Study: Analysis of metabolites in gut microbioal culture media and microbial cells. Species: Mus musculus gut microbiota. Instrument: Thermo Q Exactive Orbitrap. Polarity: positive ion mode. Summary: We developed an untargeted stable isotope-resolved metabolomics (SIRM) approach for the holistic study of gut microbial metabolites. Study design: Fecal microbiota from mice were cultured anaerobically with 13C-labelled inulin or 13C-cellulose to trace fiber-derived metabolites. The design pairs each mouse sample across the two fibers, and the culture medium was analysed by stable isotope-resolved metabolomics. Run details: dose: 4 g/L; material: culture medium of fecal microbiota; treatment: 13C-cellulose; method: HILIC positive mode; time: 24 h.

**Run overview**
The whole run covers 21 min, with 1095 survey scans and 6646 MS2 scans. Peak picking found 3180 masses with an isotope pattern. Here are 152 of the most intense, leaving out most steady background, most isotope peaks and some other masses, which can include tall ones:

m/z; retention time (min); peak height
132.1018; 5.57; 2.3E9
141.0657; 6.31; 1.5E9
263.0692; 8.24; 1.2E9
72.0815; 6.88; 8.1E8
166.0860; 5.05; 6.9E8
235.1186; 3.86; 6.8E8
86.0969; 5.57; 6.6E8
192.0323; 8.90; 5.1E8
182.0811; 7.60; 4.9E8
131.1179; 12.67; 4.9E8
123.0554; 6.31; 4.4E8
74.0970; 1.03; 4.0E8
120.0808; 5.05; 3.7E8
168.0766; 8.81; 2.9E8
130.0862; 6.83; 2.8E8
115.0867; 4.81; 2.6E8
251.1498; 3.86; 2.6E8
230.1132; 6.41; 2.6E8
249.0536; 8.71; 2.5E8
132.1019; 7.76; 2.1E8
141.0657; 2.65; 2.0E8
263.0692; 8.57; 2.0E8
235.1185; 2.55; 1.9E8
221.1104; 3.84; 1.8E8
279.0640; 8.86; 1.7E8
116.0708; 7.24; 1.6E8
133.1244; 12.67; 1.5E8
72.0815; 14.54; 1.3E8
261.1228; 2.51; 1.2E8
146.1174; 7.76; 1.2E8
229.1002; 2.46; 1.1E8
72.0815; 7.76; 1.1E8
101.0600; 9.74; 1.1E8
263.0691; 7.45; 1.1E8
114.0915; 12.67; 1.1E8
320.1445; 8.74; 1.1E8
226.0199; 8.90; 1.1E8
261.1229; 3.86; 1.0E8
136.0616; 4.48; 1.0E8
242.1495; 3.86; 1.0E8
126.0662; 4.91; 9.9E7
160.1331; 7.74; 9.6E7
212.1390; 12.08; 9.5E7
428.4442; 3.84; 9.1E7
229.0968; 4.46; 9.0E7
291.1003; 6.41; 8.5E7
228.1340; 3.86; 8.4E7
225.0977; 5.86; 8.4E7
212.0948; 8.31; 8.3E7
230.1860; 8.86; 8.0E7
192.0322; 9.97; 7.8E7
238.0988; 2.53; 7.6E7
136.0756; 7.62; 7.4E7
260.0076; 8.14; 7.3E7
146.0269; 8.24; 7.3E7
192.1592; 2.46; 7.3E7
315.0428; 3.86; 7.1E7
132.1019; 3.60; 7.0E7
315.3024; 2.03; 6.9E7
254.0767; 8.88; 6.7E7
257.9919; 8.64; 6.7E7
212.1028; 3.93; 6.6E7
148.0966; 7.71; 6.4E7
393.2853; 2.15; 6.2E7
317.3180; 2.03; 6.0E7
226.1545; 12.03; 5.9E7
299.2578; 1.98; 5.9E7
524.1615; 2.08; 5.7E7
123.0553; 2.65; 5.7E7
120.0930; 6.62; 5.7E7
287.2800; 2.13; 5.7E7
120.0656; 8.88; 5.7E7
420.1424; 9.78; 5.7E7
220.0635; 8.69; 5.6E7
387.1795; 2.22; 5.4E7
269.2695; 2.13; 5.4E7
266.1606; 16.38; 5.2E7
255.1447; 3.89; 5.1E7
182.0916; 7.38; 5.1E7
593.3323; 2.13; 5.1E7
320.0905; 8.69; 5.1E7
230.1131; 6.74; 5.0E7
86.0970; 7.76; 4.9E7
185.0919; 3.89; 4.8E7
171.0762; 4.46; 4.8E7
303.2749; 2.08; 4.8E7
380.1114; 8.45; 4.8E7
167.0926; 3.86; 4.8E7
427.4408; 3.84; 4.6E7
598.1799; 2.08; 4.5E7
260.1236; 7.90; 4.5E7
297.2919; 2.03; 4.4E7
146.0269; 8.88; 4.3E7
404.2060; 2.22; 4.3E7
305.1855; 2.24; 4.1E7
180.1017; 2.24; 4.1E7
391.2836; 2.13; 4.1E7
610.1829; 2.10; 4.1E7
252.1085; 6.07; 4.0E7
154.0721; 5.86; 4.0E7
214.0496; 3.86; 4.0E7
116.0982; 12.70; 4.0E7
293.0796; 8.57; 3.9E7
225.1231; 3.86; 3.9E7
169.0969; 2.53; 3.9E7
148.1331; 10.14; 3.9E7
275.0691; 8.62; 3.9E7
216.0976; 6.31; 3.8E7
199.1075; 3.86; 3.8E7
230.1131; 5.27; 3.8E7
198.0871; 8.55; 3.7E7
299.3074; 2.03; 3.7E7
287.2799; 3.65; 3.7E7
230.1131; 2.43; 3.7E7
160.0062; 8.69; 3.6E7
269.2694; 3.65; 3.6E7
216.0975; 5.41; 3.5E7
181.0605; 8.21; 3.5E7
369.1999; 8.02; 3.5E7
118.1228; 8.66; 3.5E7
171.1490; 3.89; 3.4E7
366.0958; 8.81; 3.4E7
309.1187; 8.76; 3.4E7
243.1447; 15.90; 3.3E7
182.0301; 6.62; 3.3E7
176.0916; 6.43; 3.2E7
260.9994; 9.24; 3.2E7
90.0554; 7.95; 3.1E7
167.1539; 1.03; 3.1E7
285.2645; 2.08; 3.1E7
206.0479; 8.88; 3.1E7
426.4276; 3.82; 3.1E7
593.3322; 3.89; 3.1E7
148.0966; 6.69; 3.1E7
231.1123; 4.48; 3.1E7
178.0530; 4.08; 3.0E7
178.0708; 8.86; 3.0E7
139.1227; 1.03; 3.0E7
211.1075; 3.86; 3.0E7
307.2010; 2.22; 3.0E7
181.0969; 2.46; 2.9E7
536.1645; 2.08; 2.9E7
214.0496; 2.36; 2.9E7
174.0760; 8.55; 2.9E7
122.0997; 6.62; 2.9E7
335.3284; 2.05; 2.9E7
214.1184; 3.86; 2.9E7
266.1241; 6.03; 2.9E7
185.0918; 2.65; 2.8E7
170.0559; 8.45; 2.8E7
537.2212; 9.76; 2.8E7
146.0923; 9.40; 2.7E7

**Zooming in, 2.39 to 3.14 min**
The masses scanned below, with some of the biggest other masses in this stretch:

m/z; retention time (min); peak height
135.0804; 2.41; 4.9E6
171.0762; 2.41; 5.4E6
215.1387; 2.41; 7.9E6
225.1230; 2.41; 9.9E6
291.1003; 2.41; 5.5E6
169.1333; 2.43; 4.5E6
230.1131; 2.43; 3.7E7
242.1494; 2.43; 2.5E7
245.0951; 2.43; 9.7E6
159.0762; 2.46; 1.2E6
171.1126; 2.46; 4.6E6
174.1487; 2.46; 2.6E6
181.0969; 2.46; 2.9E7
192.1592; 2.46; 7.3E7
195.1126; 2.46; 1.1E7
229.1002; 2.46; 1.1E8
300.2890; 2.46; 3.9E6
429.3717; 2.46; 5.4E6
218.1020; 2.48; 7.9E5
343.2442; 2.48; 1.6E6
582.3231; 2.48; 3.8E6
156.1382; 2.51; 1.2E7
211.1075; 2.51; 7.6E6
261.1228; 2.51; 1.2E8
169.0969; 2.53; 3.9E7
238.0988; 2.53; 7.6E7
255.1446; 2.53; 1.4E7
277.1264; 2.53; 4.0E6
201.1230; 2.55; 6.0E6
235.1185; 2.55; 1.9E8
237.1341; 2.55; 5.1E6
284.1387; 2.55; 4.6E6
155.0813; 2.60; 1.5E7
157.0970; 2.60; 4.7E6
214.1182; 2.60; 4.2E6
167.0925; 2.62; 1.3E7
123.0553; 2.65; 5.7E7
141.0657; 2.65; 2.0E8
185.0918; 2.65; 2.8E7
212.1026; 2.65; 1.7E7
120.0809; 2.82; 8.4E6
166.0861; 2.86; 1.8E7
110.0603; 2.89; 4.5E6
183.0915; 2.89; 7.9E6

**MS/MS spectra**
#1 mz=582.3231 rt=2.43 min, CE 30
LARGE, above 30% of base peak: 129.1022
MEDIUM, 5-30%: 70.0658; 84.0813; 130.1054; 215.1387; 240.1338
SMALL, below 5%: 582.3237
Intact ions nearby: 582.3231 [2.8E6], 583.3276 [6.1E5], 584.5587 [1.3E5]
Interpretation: Likely formula C26H43N7O8 ([M+H]+, ion C26H44N7O8+). Estimated probability 0.93. Class: Polypeptides.
Peak assignments: 70.0658 C4H8N+; 84.0813 C5H10N+; 129.1022 C6H13N2O+; 215.1387 C10H19N2O3+; 240.1338 C11H18N3O3+; 582.3237 precursor
Candidates for C26H43N7O8 [M+H]+, with the chance of each: CC(C)C(NC(=O)C1CCCN1C(=O)C(CCCCN)NC(=O)C(CCC(N)=O)NC(=O)C1CCC(=O)N1)C(=O)O (in silico): 0.21; something else: 0.79

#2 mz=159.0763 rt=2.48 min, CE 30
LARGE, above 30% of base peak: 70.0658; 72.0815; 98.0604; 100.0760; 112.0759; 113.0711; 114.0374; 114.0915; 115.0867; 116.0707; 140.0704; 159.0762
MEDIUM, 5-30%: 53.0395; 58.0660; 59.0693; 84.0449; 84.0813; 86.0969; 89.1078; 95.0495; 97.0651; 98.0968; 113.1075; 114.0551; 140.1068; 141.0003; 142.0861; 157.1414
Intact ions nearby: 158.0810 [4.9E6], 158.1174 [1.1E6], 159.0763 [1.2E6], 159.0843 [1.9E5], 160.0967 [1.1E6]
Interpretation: Losses from the precursor: HNCO to 116.0707, CO2 to 115.0867, CH2O2 to 113.0711. Low-mass fragments fit 116.0707 C5H10NO2+, 115.0867 C5H11N2O+, 114.0551 C5H8NO2+, 113.0711 C5H9N2O+, 100.0760 C5H10NO+, 98.0604 C5H8NO+, 84.0813 C5H10N+, 84.0449 C4H6NO+, 72.0815 C4H10N+, 70.0658 C4H8N+, 58.0660 C3H8N+, 53.0395 C4H5+. Commonly read as 84.0813 (lysine or pipecolate immonium), 84.0449 (glutamate or glutamine fragment), 70.0658 (proline immonium), though other structures fit. No confident formula. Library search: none. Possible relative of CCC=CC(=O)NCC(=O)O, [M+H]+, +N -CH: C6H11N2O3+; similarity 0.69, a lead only. The spectrum may be mixed.

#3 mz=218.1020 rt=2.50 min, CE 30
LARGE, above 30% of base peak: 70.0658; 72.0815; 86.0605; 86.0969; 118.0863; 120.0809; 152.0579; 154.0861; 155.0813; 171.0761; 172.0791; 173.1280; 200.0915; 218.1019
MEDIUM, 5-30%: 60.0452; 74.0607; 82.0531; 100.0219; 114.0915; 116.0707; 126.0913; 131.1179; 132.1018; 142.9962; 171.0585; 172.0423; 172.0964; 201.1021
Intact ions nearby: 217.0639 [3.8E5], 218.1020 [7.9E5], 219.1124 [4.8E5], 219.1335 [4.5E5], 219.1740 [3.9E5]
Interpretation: Likely formula C9H15NO5 ([M+H]+, ion C9H16NO5+). Estimated probability 0.86. Class: Carboxylic acids and derivatives.
Peak assignments: 60.0452 C2H6NO+; 70.0658 C4H8N+; 72.0815 C4H10N+; 74.0607 C3H8NO+; 86.0605 C4H8NO+; 86.0969 C5H12N+; 114.0915 C6H12NO+; 116.0707 C5H10NO2+; 118.0863 C5H12NO2+; 120.0809 C8H10N+; 126.0913 C7H12NO+; 132.1018 C6H14NO2+; 154.0861 C8H12NO2+; 172.0964 C8H14NO3+; 200.0915 C9H14NO4+; 218.1019 precursor

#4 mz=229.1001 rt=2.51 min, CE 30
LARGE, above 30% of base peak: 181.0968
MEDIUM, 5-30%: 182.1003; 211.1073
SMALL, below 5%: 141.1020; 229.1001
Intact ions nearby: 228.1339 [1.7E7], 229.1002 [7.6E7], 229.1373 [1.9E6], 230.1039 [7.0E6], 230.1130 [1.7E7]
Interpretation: Composition C10H17N2O2S+; not identified further. Estimated probability 1.00. Class: Carboxylic acids and derivatives.
Peak assignments: 141.1020 C7H13N2O+; 181.0968 C9H13N2O2+; 229.1001 precursor

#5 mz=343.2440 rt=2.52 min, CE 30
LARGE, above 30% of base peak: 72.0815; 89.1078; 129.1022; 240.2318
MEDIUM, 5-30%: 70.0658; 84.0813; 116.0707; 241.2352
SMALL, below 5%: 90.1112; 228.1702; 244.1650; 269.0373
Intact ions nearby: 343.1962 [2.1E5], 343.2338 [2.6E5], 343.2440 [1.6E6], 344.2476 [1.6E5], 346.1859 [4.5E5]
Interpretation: Low-mass fragments fit 116.0707 C5H10NO2+, 89.1078 C4H13N2+, 84.0813 C5H10N+, 72.0815 C4H10N+, 70.0658 C4H8N+. Commonly read as 84.0813 (lysine or pipecolate immonium), 70.0658 (proline immonium), though other structures fit. No confident formula. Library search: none.

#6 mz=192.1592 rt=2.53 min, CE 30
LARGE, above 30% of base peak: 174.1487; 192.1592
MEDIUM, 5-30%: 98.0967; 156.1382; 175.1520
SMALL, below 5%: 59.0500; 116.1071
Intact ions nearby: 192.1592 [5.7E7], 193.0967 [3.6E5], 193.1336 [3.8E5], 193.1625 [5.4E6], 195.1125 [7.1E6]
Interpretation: [M+H]+, C9H21NO3, CC(O)CN(CC(C)O)CC(C)O, Triisopropanolamine [level 2].
Peak assignments: 59.0500 C3H7O+; 98.0967 C6H12N+; 116.1071 C6H14NO+; 156.1382 C9H18NO+; 174.1487 C9H20NO2+; 192.1592 precursor

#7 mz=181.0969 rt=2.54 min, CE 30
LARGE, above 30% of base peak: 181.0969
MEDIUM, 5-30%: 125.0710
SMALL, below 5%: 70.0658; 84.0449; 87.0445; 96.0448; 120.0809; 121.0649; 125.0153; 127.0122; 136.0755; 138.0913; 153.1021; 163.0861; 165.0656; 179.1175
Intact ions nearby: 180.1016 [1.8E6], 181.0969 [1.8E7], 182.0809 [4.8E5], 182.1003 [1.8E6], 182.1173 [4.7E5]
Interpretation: Elutes with scan 4, which has this ion among its fragments, so it may be a piece formed before the scan. Without that clue: Composition C9H13N2O2+; not identified further. Estimated probability 0.99.
Peak assignments: 70.0658 C4H8N+; 84.0449 C4H6NO+; 87.0445 C4H7O2+; 96.0448 C5H6NO+; 120.0809 C8H10N+; 121.0649 C8H9O+; 125.0710 C6H9N2O+; 136.0755 C8H10NO+; 138.0913 C8H12NO+; 153.1021 C8H13N2O+; 163.0861 C9H11N2O+; 165.0656 C8H9N2O2+; 181.0969 precursor

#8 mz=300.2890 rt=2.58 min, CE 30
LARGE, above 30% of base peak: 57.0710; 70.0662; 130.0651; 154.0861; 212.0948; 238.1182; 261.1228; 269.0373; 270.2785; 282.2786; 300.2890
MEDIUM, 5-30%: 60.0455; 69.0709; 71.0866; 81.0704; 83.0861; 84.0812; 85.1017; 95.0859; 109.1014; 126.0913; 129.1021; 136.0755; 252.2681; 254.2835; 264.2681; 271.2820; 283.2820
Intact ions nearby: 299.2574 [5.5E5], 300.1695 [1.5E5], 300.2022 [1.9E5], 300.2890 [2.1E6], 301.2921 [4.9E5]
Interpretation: Composition C18H38NO2+; not identified further. Estimated probability 0.98.
Peak assignments: 69.0709 C5H9+; 70.0662 C4H8N+; 71.0866 C5H11+; 81.0704 C6H9+; 83.0861 C6H11+; 84.0812 C5H10N+; 85.1017 C6H13+; 95.0859 C7H11+; 109.1014 C8H13+; 126.0913 C7H12NO+; 252.2681 C17H34N+; 254.2835 C17H36N+; 264.2681 C18H34N+; 270.2785 C17H36NO+; 282.2786 C18H36NO+; 300.2890 precursor

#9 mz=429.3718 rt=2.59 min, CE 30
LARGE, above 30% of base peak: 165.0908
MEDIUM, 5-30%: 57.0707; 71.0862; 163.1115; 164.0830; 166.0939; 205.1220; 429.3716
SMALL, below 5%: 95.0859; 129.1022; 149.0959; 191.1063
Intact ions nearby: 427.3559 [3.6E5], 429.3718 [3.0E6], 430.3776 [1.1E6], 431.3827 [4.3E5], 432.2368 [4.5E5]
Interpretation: Composition C29H49O2+; not identified further. Estimated probability 0.98. Class: Prenol lipids.
Peak assignments: 57.0707 C4H9+; 71.0862 C5H11+; 95.0859 C7H11+; 149.0959 C10H13O+; 163.1115 C11H15O+; 164.0830 C10H12O2+•; 165.0908 C10H13O2+; 191.1063 C12H15O2+; 205.1220 C13H17O2+; 429.3716 precursor
Candidates for C29H48O2 [M+H]+, with the chance of each: Cc1c(C)c2c(c(C)c1O)CCC(C)(C=CCC(C)CCCC(C)CCCC(C)C)O2: 0.26; something else: 0.74

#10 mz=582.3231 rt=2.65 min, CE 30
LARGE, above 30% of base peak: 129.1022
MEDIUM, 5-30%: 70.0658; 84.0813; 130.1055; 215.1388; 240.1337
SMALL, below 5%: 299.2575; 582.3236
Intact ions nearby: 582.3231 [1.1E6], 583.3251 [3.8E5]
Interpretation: Likely formula C26H43N7O8 ([M+H]+, ion C26H44N7O8+). Estimated probability 0.91.
Peak assignments: 70.0658 C4H8N+; 84.0813 C5H10N+; 129.1022 C6H13N2O+; 215.1388 C10H19N2O3+; 240.1337 C11H18N3O3+; 582.3236 precursor
Candidates for C26H43N7O8 [M+H]+, with the chance of each: CC(C)C(NC(=O)C1CCCN1C(=O)C(CCCCN)NC(=O)C(CCC(N)=O)NC(=O)C1CCC(=O)N1)C(=O)O (in silico): 0.21; something else: 0.79

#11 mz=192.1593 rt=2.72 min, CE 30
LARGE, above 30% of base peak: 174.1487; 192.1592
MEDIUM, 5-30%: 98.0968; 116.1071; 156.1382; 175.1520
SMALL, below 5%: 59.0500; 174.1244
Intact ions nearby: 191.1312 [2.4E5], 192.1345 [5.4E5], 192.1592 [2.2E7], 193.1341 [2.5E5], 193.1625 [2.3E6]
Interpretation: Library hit: Triisopropanolamine; C9H21NO3; [M+H]+; CC(O)CN(CC(C)O)CC(C)O. No standard was run, so an isomer is possible.
Peak assignments: 59.0500 C3H7O+; 98.0968 C6H12N+; 116.1071 C6H14NO+; 156.1382 C9H18NO+; 174.1487 C9H20NO2+; 192.1592 precursor

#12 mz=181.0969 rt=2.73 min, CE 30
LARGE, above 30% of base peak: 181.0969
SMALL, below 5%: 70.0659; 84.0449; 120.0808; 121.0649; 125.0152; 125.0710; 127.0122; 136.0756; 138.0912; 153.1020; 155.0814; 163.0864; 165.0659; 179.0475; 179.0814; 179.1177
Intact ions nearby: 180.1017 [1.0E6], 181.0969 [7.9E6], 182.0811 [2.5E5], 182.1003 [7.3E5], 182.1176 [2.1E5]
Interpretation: This mass peaks at the same time as that of scan 4, whose fragments include this mass, so it may be a piece broken off in the ion source. From this scan alone: Composition C9H13N2O2+; not identified further. Possibly formed in the source. Estimated probability 0.99.
Peak assignments: 70.0659 C4H8N+; 84.0449 C4H6NO+; 120.0808 C8H10N+; 121.0649 C8H9O+; 125.0710 C6H9N2O+; 136.0756 C8H10NO+; 138.0912 C8H12NO+; 153.1020 C8H13N2O+; 155.0814 C7H11N2O2+; 163.0864 C9H11N2O+; 165.0659 C8H9N2O2+; 181.0969 precursor

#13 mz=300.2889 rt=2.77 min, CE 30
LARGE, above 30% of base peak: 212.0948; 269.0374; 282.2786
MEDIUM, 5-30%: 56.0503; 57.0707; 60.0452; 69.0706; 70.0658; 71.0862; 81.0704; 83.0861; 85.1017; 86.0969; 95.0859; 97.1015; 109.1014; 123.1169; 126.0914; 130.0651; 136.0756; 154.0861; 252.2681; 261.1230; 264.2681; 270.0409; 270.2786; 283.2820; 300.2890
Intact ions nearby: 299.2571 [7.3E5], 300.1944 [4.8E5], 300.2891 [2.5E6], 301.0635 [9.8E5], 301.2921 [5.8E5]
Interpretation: Likely formula C18H37NO2 ([M+H]+, ion C18H38NO2+).

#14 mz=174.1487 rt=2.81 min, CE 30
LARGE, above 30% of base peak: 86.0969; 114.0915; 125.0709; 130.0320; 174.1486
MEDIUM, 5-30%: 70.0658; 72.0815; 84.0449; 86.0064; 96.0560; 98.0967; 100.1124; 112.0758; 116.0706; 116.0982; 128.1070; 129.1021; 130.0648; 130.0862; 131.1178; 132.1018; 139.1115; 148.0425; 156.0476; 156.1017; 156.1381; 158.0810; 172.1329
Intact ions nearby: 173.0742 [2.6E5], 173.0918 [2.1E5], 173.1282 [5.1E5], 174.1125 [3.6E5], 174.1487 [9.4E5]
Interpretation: This mass peaks at the same time as that of scan 6, which has this ion among its fragments, so it may be a piece broken off in the ion source. Without that clue: Composition C9H20NO2+; not identified further. Estimated probability 0.97.
Peak assignments: 70.0658 C4H8N+; 72.0815 C4H10N+; 84.0449 C4H6NO+; 86.0969 C5H12N+; 98.0967 C6H12N+; 100.1124 C6H14N+; 112.0758 C6H10NO+; 114.0915 C6H12NO+; 116.0706 C5H10NO2+; 128.1070 C7H14NO+; 130.0862 C6H12NO2+; 132.1018 C6H14NO2+; 139.1115 C9H15O+; 156.1381 C9H18NO+; 174.1486 precursor

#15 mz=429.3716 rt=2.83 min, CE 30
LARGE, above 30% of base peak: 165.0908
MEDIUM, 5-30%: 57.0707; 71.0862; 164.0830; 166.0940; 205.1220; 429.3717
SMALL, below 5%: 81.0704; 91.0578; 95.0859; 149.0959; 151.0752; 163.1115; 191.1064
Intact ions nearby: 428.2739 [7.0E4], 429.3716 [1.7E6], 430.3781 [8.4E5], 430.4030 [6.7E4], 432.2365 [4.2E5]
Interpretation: Composition C29H49O2+; not identified further. Estimated probability 0.98. Class: Prenol lipids.
Peak assignments: 57.0707 C4H9+; 71.0862 C5H11+; 81.0704 C6H9+; 95.0859 C7H11+; 149.0959 C10H13O+; 151.0752 C9H11O2+; 163.1115 C11H15O+; 164.0830 C10H12O2+•; 165.0908 C10H13O2+; 191.1064 C12H15O2+; 205.1220 C13H17O2+; 429.3717 precursor
Candidates for C29H48O2 [M+H]+, with the chance of each: Cc1c(C)c2c(c(C)c1O)CCC(C)(C=CCC(C)CCCC(C)CCCC(C)C)O2: 0.26; something else: 0.74

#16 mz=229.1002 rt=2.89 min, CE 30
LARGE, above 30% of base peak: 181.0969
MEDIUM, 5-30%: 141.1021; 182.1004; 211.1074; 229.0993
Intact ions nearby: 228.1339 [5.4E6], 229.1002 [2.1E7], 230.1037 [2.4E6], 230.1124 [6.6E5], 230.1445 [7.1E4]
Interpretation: Tentatively cyclo(methionylpropyl), CSCCC1NC(=O)C2CCCN2C1=O or a related isomer (C10H16N2O2S, [M+H]+). Estimated probability 0.57.
Peak assignments: 141.1021 C7H13N2O+; 181.0969 C9H13N2O2+; 229.0993 precursor

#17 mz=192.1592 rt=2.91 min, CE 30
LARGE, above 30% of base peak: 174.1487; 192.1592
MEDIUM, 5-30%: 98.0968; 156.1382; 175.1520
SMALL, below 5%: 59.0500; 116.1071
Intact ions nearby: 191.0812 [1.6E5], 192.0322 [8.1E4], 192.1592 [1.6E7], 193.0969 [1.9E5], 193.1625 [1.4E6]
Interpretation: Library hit: Triisopropanolamine; C9H21NO3; [M+H]+; CC(O)CN(CC(C)O)CC(C)O.
Peak assignments: 59.0500 C3H7O+; 98.0968 C6H12N+; 116.1071 C6H14NO+; 156.1382 C9H18NO+; 174.1487 C9H20NO2+; 192.1592 precursor

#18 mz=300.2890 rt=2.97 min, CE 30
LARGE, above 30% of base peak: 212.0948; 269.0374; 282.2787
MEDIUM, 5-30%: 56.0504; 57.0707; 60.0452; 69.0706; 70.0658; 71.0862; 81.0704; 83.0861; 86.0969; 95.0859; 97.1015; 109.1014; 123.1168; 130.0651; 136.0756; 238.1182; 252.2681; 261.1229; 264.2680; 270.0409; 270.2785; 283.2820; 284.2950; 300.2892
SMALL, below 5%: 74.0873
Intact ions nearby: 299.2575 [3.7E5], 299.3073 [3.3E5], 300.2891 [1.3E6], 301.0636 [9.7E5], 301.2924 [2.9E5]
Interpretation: Likely formula C18H37NO2 ([M+H]+, ion C18H38NO2+). Much of the strong signal is not assigned to this ion. The spectrum may be mixed.

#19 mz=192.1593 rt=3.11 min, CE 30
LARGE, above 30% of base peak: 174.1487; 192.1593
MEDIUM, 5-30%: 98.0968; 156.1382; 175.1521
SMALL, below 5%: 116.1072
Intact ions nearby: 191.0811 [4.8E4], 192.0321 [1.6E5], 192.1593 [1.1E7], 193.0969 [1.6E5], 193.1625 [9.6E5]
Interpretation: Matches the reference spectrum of Triisopropanolamine. Formula C9H21NO3, ion [M+H]+, structure C(C)(O)CN(CC(C)O)CC(C)O.
Peak assignments: 98.0968 C6H12N+; 116.1072 C6H14NO+; 156.1382 C9H18NO+; 174.1487 C9H20NO2+; 192.1593 precursor

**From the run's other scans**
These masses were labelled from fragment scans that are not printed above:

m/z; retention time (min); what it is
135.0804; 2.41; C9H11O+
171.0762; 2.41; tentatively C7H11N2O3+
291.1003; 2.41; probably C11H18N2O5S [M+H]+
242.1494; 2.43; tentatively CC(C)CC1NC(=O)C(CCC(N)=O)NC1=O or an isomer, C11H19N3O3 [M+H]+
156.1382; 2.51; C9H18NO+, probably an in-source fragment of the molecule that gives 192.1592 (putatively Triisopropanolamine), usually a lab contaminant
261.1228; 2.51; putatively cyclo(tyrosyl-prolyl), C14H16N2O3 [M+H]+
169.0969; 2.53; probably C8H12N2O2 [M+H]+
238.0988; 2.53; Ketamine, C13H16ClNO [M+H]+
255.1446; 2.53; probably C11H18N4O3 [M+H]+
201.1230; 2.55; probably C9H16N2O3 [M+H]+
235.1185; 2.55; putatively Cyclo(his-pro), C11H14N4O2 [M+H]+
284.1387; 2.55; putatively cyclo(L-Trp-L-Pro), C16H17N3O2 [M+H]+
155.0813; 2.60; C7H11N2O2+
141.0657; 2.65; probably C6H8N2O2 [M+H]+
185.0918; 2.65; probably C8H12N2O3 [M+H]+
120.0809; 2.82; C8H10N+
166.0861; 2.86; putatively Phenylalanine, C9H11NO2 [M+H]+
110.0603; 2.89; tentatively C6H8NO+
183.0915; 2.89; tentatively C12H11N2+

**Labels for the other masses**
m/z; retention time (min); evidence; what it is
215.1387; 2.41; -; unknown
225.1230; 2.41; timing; probably [M+H-NH3]+ of the molecule that gives 242.1494 (tentatively CC(C)CC1NC(=O)C(CCC(N)=O)NC1=O or an isomer)
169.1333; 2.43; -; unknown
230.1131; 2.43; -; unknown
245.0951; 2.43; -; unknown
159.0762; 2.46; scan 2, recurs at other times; unknown (perhaps background, or a peak's tail)
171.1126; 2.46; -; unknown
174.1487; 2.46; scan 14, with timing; C9H20NO2+, probably an in-source fragment of the molecule that gives 192.1592 (putatively Triisopropanolamine), usually a lab contaminant
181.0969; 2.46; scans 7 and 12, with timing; C9H13N2O2+, probably an in-source fragment of the molecule that gives 229.1002 (tentatively cyclo(methionylpropyl) or an isomer)
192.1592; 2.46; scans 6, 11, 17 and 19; putatively Triisopropanolamine, C9H21NO3 [M+H]+, usually a lab contaminant
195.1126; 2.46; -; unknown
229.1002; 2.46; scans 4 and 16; tentatively cyclo(methionylpropyl) or an isomer, C10H16N2O2S [M+H]+
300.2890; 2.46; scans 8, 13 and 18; probably C18H37NO2 [M+H]+
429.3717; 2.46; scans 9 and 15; C29H49O2+
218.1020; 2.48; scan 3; probably C9H15NO5 [M+H]+
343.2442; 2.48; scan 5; unknown
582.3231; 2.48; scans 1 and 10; probably C26H43N7O8 [M+H]+
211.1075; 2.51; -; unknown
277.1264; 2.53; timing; probably [M+Na]+ of the molecule that gives 255.1446 (C11H18N4O3)
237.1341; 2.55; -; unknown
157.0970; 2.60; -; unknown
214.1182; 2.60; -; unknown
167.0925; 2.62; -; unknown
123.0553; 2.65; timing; probably [M+H-H2O]+ of the molecule that gives 141.0657 (C6H8N2O2)
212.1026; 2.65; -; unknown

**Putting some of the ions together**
- At 2.43 min, 2 masses probably come from one molecule, tentatively CC(C)CC1NC(=O)C(CCC(N)=O)NC1=O or an isomer (C11H19N3O3): 242.1494 [M+H]+ and 225.1230 [M+H-NH3]+.
- At 2.46 min, 3 masses probably come from one molecule, putatively Triisopropanolamine (C9H21NO3), usually a lab contaminant: 192.1592 [M+H]+, 156.1382 fragment and 174.1487 fragment.
- At 2.46 min, 2 masses probably come from one molecule, tentatively cyclo(methionylpropyl) or an isomer (C10H16N2O2S): 229.1002 [M+H]+ and 181.0969 fragment.
- At 2.53 min, 2 masses probably come from one molecule, C11H18N4O3: 255.1446 [M+H]+ and 277.1264 [M+Na]+.
- At 2.65 min, 2 masses probably come from one molecule, C6H8N2O2: 141.0657 [M+H]+ and 123.0553 [M+H-H2O]+.